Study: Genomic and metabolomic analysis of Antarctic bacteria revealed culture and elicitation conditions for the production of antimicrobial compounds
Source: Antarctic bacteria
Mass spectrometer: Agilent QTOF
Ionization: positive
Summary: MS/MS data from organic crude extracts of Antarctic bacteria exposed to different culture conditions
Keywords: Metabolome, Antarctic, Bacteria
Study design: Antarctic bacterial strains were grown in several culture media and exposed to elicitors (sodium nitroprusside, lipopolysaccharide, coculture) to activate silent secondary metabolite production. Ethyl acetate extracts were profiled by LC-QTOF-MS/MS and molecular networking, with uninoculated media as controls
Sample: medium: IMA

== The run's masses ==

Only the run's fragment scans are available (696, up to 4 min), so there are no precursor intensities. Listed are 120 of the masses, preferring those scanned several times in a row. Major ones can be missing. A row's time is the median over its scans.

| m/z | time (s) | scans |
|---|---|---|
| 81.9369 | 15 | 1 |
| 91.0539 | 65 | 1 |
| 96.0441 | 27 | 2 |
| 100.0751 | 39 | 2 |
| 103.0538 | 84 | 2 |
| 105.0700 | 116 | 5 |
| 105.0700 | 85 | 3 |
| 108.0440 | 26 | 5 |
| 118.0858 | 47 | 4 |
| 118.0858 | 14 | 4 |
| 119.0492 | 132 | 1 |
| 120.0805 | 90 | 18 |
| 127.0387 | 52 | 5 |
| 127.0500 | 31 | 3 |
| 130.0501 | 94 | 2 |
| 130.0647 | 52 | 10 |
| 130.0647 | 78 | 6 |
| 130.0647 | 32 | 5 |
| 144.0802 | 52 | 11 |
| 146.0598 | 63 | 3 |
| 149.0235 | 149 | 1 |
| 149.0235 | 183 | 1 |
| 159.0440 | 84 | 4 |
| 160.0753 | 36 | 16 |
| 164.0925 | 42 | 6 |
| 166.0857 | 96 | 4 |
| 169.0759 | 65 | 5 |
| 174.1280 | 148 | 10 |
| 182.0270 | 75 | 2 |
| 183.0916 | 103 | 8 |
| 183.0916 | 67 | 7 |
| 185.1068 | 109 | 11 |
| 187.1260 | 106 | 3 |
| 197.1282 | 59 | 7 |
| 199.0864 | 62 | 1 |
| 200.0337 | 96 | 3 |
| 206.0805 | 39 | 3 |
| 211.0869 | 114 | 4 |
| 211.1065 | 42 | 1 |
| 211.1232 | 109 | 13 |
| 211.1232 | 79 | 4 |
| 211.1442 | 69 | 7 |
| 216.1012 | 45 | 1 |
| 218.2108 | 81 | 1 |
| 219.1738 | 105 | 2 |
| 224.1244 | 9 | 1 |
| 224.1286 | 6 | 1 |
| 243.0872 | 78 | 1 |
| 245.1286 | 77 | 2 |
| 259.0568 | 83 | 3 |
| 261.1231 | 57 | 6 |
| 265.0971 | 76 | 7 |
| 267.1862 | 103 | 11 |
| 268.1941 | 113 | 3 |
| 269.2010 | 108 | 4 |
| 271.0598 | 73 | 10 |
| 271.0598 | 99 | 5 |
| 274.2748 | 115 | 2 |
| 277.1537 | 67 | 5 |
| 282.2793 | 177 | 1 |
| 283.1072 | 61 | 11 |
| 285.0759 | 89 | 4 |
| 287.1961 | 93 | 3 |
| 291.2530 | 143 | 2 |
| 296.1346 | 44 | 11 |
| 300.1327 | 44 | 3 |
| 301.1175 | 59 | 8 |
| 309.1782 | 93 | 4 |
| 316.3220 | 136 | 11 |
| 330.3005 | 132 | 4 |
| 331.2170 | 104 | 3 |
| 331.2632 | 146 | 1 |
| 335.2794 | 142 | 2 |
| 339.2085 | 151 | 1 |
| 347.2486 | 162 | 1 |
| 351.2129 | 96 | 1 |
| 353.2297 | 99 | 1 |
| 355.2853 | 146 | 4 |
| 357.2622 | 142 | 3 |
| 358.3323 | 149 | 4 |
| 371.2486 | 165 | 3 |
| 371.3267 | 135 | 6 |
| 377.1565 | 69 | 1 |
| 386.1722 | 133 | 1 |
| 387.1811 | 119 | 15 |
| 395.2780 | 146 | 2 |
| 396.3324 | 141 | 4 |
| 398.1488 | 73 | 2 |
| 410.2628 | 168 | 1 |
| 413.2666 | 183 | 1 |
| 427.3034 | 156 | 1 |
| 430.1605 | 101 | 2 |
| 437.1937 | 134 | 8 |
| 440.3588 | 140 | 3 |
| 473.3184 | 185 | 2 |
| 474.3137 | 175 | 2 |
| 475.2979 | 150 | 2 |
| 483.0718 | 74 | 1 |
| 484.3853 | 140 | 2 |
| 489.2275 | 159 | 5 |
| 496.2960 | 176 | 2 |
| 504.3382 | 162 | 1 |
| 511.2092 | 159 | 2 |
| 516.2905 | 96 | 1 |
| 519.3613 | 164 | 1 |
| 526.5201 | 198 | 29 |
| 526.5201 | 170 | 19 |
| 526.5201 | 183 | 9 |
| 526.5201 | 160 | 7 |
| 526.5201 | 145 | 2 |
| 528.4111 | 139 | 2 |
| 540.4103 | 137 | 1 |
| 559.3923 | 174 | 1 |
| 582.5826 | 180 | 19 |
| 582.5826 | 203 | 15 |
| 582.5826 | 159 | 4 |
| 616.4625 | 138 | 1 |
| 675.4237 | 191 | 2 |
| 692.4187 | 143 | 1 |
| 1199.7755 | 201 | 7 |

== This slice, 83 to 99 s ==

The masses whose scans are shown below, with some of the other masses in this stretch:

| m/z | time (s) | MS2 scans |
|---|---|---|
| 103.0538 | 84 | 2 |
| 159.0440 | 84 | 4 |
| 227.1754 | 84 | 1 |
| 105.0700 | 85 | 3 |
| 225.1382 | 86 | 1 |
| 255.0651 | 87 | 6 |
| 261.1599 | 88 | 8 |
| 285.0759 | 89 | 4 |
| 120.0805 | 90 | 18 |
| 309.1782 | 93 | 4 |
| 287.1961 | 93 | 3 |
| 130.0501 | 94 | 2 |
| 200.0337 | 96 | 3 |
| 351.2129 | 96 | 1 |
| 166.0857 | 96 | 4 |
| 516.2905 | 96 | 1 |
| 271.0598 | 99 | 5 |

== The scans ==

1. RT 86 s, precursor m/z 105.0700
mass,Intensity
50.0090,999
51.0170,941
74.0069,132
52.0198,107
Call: The ion is C8H9+. Much of the strong signal is not assigned to this ion.

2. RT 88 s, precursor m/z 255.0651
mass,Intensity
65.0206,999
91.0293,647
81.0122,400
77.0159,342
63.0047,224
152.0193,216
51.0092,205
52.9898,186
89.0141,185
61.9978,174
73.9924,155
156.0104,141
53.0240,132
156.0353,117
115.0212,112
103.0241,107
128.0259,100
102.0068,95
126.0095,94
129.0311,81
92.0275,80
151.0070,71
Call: Best ion formula, uncertain: C15H11O4+. This scan alone may not settle the call. Much of the strong signal is not assigned to this ion.

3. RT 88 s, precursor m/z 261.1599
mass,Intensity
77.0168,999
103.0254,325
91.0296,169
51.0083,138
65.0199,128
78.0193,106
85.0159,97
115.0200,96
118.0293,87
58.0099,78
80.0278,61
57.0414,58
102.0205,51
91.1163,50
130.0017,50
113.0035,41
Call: Best ion formula, uncertain: C15H21N2O2+. This scan alone may not settle the call. Much of the strong signal is not assigned to this ion.

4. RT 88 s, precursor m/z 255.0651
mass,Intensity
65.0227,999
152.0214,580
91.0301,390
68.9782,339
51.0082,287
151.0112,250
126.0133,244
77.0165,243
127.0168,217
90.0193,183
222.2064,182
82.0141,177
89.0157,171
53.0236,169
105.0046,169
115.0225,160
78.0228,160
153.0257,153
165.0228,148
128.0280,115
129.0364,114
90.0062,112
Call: Best ion formula, uncertain: C15H11O4+. This scan alone may not settle the call. Much of the strong signal is not assigned to this ion.

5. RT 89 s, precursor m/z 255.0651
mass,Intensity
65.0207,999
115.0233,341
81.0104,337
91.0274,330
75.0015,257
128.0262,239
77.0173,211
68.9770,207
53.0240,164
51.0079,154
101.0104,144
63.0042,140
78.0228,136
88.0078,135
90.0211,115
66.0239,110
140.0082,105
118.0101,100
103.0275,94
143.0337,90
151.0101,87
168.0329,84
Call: Best ion formula, uncertain: C15H11O4+. This scan alone may not settle the call. Much of the strong signal is not assigned to this ion.

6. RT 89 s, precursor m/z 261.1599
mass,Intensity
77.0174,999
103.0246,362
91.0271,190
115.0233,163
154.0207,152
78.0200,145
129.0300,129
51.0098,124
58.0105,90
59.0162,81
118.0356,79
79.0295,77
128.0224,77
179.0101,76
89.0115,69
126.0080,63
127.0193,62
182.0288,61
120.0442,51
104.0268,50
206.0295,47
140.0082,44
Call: Best ion formula, uncertain: C15H21N2O2+. This scan alone may not settle the call. Much of the strong signal is not assigned to this ion.

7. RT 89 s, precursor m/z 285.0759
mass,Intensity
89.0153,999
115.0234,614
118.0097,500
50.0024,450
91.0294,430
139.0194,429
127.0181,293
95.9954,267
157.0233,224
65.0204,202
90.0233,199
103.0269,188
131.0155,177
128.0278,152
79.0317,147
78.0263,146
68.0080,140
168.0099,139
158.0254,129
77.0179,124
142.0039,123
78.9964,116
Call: The ion is C16H13O5+. This scan alone may not settle the call. Much of the strong signal is not assigned to this ion.

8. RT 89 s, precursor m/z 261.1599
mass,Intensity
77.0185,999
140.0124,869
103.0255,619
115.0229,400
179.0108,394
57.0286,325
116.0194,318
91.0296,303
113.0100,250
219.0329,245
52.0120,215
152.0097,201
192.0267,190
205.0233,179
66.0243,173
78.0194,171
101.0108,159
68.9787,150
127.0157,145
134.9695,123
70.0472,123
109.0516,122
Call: Best ion formula, uncertain: C15H21N2O2+. This scan alone may not settle the call. Much of the strong signal is not assigned to this ion.

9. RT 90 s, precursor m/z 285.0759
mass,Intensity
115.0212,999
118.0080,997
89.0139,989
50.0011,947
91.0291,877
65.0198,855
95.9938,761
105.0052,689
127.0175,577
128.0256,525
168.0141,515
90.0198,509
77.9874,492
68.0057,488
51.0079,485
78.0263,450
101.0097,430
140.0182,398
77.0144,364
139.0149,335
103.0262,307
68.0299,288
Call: Best ion formula, uncertain: C16H13O5+. This scan alone may not settle the call. Much of the strong signal is not assigned to this ion.

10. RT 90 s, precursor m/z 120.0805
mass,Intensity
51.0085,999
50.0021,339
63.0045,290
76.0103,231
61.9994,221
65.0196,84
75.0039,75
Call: Best ion formula, uncertain: C8H10N+. This scan alone may not settle the call. Much of the strong signal is not assigned to this ion.

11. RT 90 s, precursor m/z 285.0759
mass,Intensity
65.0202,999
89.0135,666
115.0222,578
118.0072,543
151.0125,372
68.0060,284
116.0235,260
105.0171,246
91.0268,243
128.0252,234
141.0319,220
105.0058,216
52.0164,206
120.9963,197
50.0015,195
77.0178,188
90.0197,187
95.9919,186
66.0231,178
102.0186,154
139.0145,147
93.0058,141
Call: The ion is C16H13O5+. This scan alone may not settle the call. Much of the strong signal is not assigned to this ion.

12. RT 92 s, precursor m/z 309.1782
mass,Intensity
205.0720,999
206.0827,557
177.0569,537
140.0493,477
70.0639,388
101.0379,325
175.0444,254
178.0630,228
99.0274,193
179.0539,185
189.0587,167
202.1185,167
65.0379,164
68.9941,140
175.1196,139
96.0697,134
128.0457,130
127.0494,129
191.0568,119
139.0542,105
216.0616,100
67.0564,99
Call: Low-mass fragments fit 70.0639 C4H8N+. Commonly read as 70.0639 (proline immonium), though other structures fit. No formula scored well. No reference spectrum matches.

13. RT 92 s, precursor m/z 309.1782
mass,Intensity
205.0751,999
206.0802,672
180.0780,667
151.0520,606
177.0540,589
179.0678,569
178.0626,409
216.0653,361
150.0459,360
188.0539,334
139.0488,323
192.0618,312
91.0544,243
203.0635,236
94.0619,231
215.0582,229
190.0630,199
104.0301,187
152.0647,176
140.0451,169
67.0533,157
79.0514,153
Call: Low-mass fragments fit 91.0544 C7H7+. Commonly read as 91.0544 (benzyl or tropylium), though other structures fit. No formula scored well. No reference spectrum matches.

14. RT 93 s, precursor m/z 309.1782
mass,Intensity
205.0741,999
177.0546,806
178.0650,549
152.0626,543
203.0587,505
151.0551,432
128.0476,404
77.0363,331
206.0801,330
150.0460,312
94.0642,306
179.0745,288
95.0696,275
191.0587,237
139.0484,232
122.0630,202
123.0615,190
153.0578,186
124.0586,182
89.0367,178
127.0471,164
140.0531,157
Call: Formula candidates: C16H25N2O4+ 0.09. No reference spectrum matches.

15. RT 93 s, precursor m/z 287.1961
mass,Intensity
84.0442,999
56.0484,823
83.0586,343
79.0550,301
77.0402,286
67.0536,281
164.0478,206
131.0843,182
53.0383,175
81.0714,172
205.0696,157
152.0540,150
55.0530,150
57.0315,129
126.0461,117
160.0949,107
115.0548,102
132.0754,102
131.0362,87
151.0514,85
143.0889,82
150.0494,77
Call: Low-mass fragments fit 84.0442 C4H6NO+, 79.0550 C6H7+, 56.0484 C3H6N+, 55.0530 C4H7+. Commonly read as 84.0442 (glutamate or glutamine fragment), though other structures fit. Formula candidates: C14H27N2O4+ 0.31. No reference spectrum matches.

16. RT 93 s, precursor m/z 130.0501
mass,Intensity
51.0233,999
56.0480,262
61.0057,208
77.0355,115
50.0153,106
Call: C5H8NO3+; most likely C5H7NO3 as [M+H]+. No structure assigned. Estimated probability 0.80.
Peaks:
- 56.0480 C3H6N+ (loss of C2H2O3)
- 51.0233 C4H3+ (loss of CH5NO3)

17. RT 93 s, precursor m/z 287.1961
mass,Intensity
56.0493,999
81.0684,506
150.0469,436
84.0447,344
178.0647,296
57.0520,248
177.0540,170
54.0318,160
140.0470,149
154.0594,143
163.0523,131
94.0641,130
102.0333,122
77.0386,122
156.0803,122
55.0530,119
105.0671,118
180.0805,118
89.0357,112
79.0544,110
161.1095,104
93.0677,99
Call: Low-mass fragments fit 84.0447 C4H6NO+, 79.0544 C6H7+, 77.0386 C6H5+, 56.0493 C3H6N+, 55.0530 C4H7+. Commonly read as 84.0447 (glutamate or glutamine fragment), though other structures fit. No formula scored well. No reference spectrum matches.

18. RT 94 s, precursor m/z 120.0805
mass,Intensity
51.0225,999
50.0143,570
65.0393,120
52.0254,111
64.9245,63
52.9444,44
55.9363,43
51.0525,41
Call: The ion is C8H10N+. This scan alone may not settle the call. Estimated probability 0.97.
Peaks:
- 65.0393 C5H5+ (loss of C3H5N)
- 51.0225 C4H3+ (loss of C4H7N)

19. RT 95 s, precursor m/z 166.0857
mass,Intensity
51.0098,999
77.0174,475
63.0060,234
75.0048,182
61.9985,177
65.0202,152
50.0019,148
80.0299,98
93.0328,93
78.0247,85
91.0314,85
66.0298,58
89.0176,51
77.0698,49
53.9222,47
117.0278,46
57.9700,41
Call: C9H12NO2+; most likely C9H11NO2 as [M+H]+. No structure assigned. Much of the strong signal is not assigned to this ion.

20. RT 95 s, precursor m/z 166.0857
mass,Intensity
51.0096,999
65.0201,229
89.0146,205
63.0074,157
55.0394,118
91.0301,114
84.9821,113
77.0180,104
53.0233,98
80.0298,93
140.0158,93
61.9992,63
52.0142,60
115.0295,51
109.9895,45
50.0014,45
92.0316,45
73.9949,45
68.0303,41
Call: C9H12NO2+; most likely C9H11NO2 as [M+H]+. No structure assigned. Much of the strong signal is not assigned to this ion.

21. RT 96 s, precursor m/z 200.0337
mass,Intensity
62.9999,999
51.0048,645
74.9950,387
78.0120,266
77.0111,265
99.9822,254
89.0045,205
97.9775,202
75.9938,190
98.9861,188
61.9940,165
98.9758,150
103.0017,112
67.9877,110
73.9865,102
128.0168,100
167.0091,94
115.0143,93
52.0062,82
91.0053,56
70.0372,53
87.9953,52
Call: Best ion formula, uncertain: C11H6NO3+. This scan alone may not settle the call. Much of the strong signal is not assigned to this ion.

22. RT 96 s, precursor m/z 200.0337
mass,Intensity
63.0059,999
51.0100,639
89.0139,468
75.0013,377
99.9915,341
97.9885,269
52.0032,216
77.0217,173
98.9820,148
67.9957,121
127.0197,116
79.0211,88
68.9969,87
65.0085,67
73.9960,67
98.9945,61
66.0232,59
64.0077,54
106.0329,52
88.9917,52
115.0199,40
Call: Best ion formula, uncertain: C11H6NO3+. This scan alone may not settle the call. Much of the strong signal is not assigned to this ion.

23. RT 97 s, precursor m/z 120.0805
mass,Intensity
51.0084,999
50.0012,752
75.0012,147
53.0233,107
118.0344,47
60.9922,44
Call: The ion is C8H10N+. This scan alone may not settle the call. Much of the strong signal is not assigned to this ion.

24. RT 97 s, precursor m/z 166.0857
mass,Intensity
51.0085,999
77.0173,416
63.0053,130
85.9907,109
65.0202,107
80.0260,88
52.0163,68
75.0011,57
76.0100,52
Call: C9H12NO2+; most likely C9H11NO2 as [M+H]+. No structure assigned. Estimated probability 0.89.
Structure candidates for C9H11NO2 [M+H]+, most likely first:
- 4-(Dimethylamino)benzoic acid, CN(C)c1ccc(C(=O)O)cc1: 17%
- Phenylalanine, NC(Cc1ccccc1)C(=O)O: 11%
- Methyl 2-(methylamino)benzoate, CNc1ccccc1C(=O)OC: 3%
- none of these: 69%

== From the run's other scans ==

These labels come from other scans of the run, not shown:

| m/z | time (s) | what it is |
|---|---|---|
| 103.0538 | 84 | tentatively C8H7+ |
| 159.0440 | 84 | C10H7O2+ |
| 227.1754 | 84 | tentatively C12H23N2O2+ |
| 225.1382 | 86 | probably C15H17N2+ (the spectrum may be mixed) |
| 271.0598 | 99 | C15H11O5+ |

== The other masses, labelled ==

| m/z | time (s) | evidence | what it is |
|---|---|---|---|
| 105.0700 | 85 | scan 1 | probably C8H9+ (the spectrum may be mixed) |
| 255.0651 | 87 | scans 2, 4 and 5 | tentatively C15H11O4+ (the spectrum may be mixed) |
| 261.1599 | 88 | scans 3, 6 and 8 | tentatively C15H21N2O2+ (the spectrum may be mixed) |
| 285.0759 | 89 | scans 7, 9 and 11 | probably C16H13O5+ (the spectrum may be mixed) |
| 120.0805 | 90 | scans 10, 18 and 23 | tentatively C8H10N+ (the spectrum may be mixed) |
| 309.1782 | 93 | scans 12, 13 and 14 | not assigned |
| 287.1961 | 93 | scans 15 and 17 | not assigned |
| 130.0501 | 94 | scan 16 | probably C5H7NO3 [M+H]+ |
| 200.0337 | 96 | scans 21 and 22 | tentatively C11H6NO3+ (the spectrum may be mixed) |
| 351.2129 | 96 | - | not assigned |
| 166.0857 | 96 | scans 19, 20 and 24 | probably C9H11NO2 [M+H]+ (the spectrum may be mixed) |
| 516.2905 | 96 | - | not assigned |